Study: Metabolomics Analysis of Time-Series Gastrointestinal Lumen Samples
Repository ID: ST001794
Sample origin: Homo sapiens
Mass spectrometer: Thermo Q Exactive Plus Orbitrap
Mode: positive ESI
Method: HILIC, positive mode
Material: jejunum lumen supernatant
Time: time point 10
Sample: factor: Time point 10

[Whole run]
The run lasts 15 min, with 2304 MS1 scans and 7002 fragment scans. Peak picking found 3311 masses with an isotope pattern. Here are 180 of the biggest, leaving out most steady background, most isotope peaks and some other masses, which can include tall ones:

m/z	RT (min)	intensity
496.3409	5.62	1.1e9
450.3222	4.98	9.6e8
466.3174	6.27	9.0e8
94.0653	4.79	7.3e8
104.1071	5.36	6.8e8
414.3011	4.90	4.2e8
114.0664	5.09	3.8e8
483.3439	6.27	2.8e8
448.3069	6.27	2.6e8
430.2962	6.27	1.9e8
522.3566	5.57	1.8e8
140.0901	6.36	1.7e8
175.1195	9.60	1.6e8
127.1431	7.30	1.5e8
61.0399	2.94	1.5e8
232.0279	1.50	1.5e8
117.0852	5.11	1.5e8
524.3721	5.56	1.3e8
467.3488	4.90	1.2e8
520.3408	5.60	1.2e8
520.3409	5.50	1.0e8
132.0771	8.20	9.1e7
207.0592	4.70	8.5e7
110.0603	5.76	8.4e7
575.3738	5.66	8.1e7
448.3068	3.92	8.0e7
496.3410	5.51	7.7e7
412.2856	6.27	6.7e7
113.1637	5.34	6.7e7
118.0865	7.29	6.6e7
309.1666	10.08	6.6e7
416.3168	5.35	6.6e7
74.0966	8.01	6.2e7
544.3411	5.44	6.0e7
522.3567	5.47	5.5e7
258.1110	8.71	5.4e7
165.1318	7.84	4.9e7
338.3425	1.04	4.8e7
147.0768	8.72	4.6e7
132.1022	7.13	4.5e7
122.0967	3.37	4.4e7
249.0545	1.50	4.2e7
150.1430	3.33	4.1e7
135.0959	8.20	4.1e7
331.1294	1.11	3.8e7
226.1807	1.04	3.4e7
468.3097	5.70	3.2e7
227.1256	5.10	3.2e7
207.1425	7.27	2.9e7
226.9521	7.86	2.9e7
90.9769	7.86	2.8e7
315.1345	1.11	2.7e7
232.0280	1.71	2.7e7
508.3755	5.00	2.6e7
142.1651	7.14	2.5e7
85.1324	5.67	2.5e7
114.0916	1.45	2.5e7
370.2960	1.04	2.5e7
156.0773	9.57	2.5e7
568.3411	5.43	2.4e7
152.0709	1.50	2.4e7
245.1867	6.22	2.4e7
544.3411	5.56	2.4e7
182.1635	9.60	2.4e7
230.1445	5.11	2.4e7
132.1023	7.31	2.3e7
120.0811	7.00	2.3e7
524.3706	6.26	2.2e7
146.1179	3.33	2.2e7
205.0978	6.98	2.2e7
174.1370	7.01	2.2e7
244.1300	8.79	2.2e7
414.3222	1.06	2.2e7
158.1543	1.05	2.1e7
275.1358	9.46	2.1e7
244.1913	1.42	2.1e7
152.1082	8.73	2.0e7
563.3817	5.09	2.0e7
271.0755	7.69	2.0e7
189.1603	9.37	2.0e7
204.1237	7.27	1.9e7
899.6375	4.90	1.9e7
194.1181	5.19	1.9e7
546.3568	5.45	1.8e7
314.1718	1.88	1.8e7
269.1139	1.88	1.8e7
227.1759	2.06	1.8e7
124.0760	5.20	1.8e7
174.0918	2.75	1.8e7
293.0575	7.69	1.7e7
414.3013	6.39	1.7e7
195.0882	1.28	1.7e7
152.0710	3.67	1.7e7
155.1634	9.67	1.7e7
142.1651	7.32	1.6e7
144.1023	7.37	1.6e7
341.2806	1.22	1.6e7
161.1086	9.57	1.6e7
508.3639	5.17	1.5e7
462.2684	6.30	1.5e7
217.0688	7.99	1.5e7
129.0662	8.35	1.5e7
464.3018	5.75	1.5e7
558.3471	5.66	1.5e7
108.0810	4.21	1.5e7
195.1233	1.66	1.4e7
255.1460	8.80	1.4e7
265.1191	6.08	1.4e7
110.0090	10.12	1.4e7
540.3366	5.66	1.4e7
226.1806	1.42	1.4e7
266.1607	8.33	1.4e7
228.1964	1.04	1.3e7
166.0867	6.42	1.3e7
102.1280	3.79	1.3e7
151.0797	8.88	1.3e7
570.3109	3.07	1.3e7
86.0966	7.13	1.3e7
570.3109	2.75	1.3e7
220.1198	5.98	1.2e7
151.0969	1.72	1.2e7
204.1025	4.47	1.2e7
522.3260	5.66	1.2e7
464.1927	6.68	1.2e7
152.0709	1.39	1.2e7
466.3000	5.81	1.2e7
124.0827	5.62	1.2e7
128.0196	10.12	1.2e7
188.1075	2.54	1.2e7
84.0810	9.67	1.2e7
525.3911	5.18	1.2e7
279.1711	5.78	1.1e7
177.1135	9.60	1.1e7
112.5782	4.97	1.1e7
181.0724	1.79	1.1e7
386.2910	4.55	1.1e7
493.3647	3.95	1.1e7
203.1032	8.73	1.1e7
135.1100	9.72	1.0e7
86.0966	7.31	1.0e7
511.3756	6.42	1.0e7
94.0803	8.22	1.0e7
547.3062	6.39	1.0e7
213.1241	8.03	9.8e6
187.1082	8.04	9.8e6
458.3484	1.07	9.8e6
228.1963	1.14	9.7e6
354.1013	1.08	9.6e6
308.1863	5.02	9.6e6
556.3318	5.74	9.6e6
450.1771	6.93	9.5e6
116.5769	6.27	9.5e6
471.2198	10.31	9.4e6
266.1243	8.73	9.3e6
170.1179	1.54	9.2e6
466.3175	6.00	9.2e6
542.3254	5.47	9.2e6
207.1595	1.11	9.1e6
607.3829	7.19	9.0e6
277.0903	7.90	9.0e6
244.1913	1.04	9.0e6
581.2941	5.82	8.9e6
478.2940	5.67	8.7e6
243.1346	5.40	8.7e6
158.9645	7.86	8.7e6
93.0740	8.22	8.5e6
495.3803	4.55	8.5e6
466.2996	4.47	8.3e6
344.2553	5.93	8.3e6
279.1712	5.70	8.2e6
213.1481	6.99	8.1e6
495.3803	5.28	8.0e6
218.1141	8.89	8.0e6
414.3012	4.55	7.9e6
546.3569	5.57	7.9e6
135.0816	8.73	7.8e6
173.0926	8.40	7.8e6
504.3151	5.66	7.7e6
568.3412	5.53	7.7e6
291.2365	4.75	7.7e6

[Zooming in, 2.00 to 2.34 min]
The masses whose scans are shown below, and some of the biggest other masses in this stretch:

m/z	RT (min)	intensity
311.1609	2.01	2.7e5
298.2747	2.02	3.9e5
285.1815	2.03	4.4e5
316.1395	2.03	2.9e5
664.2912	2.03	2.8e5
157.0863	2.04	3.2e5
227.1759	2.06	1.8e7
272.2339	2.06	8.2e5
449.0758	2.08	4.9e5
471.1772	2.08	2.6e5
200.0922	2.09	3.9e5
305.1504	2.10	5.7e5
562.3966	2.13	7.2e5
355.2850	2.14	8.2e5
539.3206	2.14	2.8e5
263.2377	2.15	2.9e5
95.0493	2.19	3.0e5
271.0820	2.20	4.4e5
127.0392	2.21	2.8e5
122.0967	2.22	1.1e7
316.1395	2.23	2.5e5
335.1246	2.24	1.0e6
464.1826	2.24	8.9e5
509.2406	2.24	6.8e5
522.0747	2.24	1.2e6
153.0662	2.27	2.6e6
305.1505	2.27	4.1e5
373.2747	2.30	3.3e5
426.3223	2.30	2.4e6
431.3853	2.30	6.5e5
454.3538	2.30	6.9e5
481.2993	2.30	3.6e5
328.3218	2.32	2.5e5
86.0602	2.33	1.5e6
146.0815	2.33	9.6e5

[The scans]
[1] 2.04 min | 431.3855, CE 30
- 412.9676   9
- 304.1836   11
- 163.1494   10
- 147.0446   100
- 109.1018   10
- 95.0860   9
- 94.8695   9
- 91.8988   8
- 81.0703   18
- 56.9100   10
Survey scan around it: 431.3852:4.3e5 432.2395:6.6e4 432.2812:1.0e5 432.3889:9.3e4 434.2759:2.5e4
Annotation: Best ion formula, uncertain: C24H51N2O4+. This scan alone may not settle the call.

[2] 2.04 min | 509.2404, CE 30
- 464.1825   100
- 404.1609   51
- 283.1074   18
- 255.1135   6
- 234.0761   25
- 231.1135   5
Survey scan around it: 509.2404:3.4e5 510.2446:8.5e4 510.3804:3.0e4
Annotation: Best ion formula, uncertain: C27H33N4O6+. (p = 0.50).
Fragment ions: 231.1135 = C13H15N2O2+; 234.0761 = C12H12NO4+; 255.1135 = C15H15N2O2+; 404.1609 = C23H22N3O4+; 464.1825 = C25H26N3O6+ (C2H7N lost)

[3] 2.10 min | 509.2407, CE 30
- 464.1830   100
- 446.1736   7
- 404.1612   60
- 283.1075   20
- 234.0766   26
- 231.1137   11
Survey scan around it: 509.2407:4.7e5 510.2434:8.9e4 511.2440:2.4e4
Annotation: Best ion formula, uncertain: C27H33N4O6+. (p = 0.50).
Fragment ions: 231.1137 = C13H15N2O2+; 234.0766 = C12H12NO4+; 283.1075 = C16H15N2O3+; 404.1612 = C23H22N3O4+; 464.1830 = C25H26N3O6+ (C2H7N lost)

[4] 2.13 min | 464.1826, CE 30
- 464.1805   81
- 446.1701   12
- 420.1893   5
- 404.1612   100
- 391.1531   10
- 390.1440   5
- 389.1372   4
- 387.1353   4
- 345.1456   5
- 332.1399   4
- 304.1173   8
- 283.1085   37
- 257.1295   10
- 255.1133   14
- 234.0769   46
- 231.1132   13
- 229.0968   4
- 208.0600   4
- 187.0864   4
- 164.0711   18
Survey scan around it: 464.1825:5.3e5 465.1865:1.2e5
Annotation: Appears at about the same time as scan 2, which has this ion among its fragments, so it may be a piece formed before the scan. Going by this scan only: Likely formula C25H25N3O6 ([M+H]+, ion C25H26N3O6+). (p = 0.96). Class: Tetrapyrroles and derivatives.
Fragment ions: 164.0711 = C9H10NO2+; 187.0864 = C11H11N2O+; 229.0968 = C13H13N2O2+; 231.1132 = C13H15N2O2+; 234.0769 = C12H12NO4+; 255.1133 = C15H15N2O2+; 257.1295 = C15H17N2O2+; 283.1085 = C16H15N2O3+; 332.1399 = C20H18N3O2+; 345.1456 = C18H21N2O5+; 387.1353 = C23H19N2O4+ (C2H7NO2 lost); 391.1531 = C22H21N3O4+•; 404.1612 = C23H22N3O4+ (C2H4O2 lost); 464.1805 = precursor

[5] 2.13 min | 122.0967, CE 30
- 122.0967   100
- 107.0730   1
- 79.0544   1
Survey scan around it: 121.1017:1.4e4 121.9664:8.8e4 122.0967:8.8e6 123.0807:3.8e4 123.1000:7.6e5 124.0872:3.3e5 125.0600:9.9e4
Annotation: Likely formula C8H11N ([M+H]+, ion C8H12N+). This scan alone may not settle the call. (p = 0.72).
Possible structures for C8H11N [M+H]+ (probability): 2,4,6-Trimethylpyridine, Cc1cc(C)nc(C)c1 (37%); 2,6-Xylidine, Cc1cccc(C)c1N (6%); something else (57%)
Fragment ions: 79.0544 = C6H7+ (C2H5N lost); 107.0730 = C7H9N+•; 122.0967 = precursor

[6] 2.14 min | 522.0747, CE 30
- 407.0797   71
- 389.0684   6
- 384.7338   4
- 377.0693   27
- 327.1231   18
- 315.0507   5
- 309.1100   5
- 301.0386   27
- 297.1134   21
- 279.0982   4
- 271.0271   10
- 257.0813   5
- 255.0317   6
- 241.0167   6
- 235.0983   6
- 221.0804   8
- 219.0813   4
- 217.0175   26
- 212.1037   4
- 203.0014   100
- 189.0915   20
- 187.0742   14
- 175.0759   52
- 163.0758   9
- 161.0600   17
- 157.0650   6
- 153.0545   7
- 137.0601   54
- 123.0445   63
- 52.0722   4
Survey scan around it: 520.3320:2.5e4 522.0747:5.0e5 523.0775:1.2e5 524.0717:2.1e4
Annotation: Likely formula C19H20O12S2 ([M+NH4]+, ion C19H24NO12S2+). (p = 0.98). Class: Furanoid lignans.
Possible structures for C19H20O12S2 [M+NH4]+ (probability): COc1cc(C2OCC3C(c4ccc(OS(=O)(=O)O)c(O)c4)OCC23)ccc1OS(=O)(=O)O (in silico) (9%); COc1cc(C2OCC3C(c4ccc(O)c(OS(=O)(=O)O)c4)OCC23)ccc1OS(=O)(=O)O (in silico) (6%); something else (85%)
Fragment ions: 123.0445 = C7H7O2+; 137.0601 = C8H9O2+; 153.0545 = C8H9O3+; 157.0650 = C11H9O+; 161.0600 = C10H9O2+; 163.0758 = C10H11O2+; 175.0759 = C11H11O2+; 189.0915 = C12H13O2+; 203.0014 = C7H7O5S+; 217.0175 = C8H9O5S+; 219.0813 = C16H11O+; 221.0804 = C12H13O4+; 241.0167 = C10H9O5S+; 257.0813 = C15H13O4+; 297.1134 = C18H17O4+; 301.0386 = C12H13O7S+; 377.0693 = C18H17O7S+

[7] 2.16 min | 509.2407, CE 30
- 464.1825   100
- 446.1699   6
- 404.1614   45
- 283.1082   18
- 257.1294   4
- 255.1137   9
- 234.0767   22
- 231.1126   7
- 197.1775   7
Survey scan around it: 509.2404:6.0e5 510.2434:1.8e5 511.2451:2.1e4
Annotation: Best ion formula, uncertain: C27H33N4O6+. (p = 0.50).
Fragment ions: 197.1775 = C10H21N4+; 231.1126 = C13H15N2O2+; 234.0767 = C12H12NO4+; 255.1137 = C15H15N2O2+; 257.1294 = C15H17N2O2+; 283.1082 = C16H15N2O3+; 404.1614 = C23H22N3O4+; 464.1825 = C25H26N3O6+ (C2H7N lost)

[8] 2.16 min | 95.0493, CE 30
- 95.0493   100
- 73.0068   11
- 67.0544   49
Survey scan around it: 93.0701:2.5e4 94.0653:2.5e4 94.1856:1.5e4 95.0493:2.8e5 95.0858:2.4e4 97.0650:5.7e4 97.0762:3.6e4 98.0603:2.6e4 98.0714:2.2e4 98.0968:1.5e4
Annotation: Ion formula C6H7O+; adduct and structure open. (p = 0.97).
Fragment ions: 67.0544 = C5H7+ (CO lost); 95.0493 = precursor

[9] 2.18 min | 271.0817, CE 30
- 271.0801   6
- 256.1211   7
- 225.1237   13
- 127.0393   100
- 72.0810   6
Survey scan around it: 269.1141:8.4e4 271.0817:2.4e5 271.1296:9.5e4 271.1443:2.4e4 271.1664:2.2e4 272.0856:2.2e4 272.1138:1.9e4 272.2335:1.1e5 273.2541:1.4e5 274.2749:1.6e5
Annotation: Likely formula C12H14O7 ([M+H]+, ion C12H15O7+). This scan alone may not settle the call. (p = 0.73).
Fragment ions: 127.0393 = C6H7O3+; 271.0801 = precursor

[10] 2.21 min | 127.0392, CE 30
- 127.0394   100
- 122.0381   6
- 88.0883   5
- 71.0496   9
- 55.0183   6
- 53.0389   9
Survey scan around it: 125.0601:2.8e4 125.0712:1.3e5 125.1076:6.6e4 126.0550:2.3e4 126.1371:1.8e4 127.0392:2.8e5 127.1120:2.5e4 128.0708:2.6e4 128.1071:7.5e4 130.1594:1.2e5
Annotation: Ion formula C6H7O3+; adduct and structure open. (p = 0.99).
Fragment ions: 53.0389 = C4H5+ (C2H2O3 lost); 55.0183 = C3H3O+ (C3H4O2 lost); 71.0496 = C4H7O+ (C2O2 lost); 127.0394 = precursor

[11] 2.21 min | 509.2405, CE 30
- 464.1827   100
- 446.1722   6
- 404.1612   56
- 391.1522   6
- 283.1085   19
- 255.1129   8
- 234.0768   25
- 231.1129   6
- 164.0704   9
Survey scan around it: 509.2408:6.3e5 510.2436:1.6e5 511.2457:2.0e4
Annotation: Best ion formula, uncertain: C27H33N4O6+. (p = 0.50).
Fragment ions: 164.0704 = C9H10NO2+; 231.1129 = C13H15N2O2+; 234.0768 = C12H12NO4+; 255.1129 = C15H15N2O2+; 283.1085 = C16H15N2O3+; 404.1612 = C23H22N3O4+; 446.1722 = C25H24N3O5+; 464.1827 = C25H26N3O6+ (C2H7N lost)

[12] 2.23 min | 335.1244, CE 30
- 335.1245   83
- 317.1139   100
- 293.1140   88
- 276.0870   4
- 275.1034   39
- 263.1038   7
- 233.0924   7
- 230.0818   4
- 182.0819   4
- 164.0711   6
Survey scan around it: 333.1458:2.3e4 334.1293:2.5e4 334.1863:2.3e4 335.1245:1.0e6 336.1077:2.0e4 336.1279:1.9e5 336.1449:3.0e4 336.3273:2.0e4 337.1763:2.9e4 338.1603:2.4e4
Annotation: Ion formula C16H19N2O6+; adduct and structure open. (p = 0.99).
Fragment ions: 164.0711 = C9H10NO2+; 182.0819 = C9H12NO3+; 230.0818 = C13H12NO3+; 233.0924 = C12H13N2O3+; 263.1038 = C13H15N2O4+ (C3H4O2 lost); 275.1034 = C14H15N2O4+ (C2H4O2 lost); 276.0870 = C14H14NO5+ (C2H5NO lost); 293.1140 = C14H17N2O5+ (C2H2O lost); 317.1139 = C16H17N2O5+ (H2O lost); 335.1245 = precursor

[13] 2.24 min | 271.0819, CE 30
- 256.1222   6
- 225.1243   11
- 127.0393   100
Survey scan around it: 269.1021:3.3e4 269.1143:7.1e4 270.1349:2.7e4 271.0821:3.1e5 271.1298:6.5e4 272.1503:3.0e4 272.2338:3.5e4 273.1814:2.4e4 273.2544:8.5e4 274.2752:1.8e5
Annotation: Likely formula C12H14O7 ([M+H]+, ion C12H15O7+). This scan alone may not settle the call. (p = 0.73).
Fragment ions: 127.0393 = C6H7O3+

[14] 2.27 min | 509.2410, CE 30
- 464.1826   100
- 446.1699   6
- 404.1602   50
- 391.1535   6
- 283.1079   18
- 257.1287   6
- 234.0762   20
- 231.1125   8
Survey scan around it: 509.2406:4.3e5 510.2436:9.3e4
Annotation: Best ion formula, uncertain: C27H33N4O6+. (p = 0.50).
Fragment ions: 231.1125 = C13H15N2O2+; 234.0762 = C12H12NO4+; 257.1287 = C15H17N2O2+; 283.1079 = C16H15N2O3+; 464.1826 = C25H26N3O6+ (C2H7N lost)

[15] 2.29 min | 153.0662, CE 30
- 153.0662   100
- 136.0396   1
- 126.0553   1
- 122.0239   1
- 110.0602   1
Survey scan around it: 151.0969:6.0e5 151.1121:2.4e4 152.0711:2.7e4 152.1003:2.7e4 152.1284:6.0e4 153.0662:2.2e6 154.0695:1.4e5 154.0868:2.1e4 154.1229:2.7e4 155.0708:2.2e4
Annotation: Best structure, with high confidence: N1-Methyl-2-pyridone-5-carboxamide, Cn1cc(C(N)=O)ccc1=O (C7H8N2O2, [M+H]+). (p = 0.94). Class: Pyridines and derivatives.
Possible structures for C7H8N2O2 [M+H]+ (probability): N1-Methyl-2-pyridone-5-carboxamide, Cn1cc(C(N)=O)ccc1=O (94%); something else (6%)
Fragment ions: 110.0602 = C6H8NO+ (HNCO lost); 122.0239 = C6H4NO2+ (CH5N lost); 126.0553 = C6H8NO2+ (HCN lost); 136.0396 = C7H6NO2+ (NH3 lost); 153.0662 = precursor

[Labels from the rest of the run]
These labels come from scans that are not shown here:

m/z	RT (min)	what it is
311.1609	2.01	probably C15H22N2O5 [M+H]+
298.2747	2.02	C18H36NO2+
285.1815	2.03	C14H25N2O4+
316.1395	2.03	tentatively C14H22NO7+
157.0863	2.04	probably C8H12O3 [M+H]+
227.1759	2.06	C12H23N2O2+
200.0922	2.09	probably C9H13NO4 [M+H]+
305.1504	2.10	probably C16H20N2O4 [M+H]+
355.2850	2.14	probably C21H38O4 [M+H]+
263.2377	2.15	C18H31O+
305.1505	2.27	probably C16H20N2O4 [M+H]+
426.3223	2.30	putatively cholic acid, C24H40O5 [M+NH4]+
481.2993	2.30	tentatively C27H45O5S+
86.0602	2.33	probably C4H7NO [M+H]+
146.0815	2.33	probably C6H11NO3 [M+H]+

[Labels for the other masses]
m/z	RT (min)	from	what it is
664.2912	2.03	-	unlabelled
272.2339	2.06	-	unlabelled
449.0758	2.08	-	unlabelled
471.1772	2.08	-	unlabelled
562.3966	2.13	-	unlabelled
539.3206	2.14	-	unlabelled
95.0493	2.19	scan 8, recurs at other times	C6H7O+ (perhaps background, or a peak's tail)
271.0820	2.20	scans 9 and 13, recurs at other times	probably C12H14O7 [M+H]+ (perhaps background, or a peak's tail)
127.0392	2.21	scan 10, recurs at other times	C6H7O3+ (perhaps background, or a peak's tail)
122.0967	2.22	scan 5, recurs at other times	probably C8H11N [M+H]+ (perhaps background, or a peak's tail)
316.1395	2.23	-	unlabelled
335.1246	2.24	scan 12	C16H19N2O6+
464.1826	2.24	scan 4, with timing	C25H26N3O6+, probably an in-source fragment of the molecule that gives 509.2406 (tentatively C27H33N4O6+)
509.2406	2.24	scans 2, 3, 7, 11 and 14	tentatively C27H33N4O6+
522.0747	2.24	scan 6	probably C19H20O12S2 [M+NH4]+
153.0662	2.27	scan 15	N1-Methyl-2-pyridone-5-carboxamide, C7H8N2O2 [M+H]+
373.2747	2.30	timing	probably [M+H-2H2O]+ of the molecule that gives 426.3223 (putatively cholic acid)
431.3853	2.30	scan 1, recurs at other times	tentatively C24H51N2O4+ (perhaps background, or a peak's tail)
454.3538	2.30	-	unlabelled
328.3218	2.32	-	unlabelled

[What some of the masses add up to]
- At 2.30 min, 2 masses probably come from one molecule, putatively cholic acid (C24H40O5): 426.3223 [M+NH4]+ and 373.2747 [M+H-2H2O]+.